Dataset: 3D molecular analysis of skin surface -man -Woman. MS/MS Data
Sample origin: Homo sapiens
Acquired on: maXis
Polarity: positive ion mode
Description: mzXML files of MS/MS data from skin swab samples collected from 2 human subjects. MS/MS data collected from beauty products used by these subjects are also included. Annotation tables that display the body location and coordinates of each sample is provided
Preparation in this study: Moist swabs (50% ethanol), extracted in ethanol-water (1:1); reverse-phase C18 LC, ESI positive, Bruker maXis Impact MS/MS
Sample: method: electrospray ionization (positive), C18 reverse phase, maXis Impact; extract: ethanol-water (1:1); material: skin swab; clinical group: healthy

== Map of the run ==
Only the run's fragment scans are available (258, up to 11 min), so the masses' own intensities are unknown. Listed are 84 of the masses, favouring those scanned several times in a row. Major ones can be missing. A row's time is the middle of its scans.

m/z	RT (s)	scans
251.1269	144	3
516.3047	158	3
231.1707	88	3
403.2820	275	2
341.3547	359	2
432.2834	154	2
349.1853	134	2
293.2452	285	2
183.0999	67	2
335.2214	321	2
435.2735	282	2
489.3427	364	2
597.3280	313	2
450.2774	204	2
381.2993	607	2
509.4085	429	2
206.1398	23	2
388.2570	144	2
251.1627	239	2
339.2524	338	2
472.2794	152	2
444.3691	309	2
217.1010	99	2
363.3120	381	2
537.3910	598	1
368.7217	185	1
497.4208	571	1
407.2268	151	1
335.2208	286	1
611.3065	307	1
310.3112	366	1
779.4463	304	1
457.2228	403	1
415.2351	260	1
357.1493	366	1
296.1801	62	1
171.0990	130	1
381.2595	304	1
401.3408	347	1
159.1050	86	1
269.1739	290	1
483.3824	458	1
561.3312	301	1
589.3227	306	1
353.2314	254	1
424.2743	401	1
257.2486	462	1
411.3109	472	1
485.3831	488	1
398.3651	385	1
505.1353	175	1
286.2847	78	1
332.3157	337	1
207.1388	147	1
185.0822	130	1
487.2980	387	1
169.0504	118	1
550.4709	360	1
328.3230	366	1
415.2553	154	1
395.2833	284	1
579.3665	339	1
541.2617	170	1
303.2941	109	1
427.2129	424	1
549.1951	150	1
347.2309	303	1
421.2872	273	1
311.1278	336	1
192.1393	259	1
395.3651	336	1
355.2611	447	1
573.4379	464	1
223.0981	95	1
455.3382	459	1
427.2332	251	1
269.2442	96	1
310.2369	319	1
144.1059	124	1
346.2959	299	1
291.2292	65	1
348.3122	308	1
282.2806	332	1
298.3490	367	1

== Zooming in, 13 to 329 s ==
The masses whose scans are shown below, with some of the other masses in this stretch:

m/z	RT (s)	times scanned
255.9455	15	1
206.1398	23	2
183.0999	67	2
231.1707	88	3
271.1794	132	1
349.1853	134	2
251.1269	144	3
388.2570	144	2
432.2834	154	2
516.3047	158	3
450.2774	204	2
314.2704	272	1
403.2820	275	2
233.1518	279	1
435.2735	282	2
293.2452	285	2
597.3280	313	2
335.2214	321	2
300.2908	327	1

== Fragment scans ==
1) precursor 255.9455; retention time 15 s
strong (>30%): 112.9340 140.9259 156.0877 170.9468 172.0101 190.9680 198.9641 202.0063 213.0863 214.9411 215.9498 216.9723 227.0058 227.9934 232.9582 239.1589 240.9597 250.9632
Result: Likely inorganic or metal-containing ion.

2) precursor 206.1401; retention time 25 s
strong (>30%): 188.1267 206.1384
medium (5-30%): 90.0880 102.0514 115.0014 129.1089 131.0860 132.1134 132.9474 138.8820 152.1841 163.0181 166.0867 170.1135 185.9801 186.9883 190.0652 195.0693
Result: [M+H]+ of C9H19NO4; a weak lead is Dexpanthenol, CC(C)(CO)C(O)C(=O)NCCCO or something close to it. Much of the strong signal is not assigned to this ion.

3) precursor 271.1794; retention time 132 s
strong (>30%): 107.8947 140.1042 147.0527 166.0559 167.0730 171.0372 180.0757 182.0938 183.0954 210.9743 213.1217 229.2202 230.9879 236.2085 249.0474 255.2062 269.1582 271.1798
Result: Ion formula probably C17H23N2O+. Much of the strong signal is not assigned to this ion.

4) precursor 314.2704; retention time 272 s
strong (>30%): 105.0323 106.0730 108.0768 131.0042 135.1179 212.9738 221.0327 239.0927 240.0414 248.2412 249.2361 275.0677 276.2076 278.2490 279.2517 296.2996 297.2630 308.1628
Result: Ion formula probably C18H36NO3+. This scan alone may not settle the call. Much of the strong signal is not assigned to this ion.

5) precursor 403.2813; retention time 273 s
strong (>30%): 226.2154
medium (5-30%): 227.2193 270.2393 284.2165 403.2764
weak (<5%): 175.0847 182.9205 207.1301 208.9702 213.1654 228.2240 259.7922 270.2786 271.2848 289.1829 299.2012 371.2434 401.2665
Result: Ion formula probably C20H39N2O6+.
Peaks:
  403.2764: C20H39N2O6+ (precursor)
  270.2786: C17H36NO+
  226.2154: C14H28NO+
  213.1654: C16H21+
Structure candidates for C20H38N2O6 [M+H]+, most likely first:
  CCCCCCCCCCCC(=O)NCCN(CCOCC(=O)O)CC(=O)O (0.44)
  other (0.56)

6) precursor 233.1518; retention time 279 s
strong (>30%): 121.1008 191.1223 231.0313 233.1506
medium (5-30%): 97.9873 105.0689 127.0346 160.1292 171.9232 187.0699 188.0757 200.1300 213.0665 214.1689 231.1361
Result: Ion formula probably C13H22NaO2+. Another ion of the same compound would help confirm this. Much of the strong signal is not assigned to this ion.

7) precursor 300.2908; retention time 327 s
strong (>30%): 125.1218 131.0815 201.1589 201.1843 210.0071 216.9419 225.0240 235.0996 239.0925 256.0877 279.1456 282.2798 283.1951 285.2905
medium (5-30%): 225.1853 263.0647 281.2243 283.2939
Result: Ion formula probably C18H38NO2+. Much of the strong signal is not assigned to this ion.

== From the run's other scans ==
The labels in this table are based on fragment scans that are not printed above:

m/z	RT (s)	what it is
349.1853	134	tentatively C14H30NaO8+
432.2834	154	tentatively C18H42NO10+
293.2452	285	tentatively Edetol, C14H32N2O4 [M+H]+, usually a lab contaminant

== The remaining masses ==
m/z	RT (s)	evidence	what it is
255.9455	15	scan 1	probably an inorganic or metal-containing ion
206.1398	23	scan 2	tentatively Dexpanthenol or an isomer, C9H19NO4 [M+H]+ (the spectrum may be mixed)
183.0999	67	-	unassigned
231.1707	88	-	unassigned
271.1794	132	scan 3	tentatively C17H23N2O+ (the spectrum may be mixed)
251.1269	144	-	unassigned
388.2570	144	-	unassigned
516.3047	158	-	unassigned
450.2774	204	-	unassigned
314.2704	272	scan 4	tentatively C18H36NO3+ (the spectrum may be mixed)
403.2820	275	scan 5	tentatively C20H39N2O6+
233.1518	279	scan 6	tentatively C13H22NaO2+ (the spectrum may be mixed)
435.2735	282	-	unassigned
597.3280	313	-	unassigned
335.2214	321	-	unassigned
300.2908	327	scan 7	tentatively C18H38NO2+ (the spectrum may be mixed)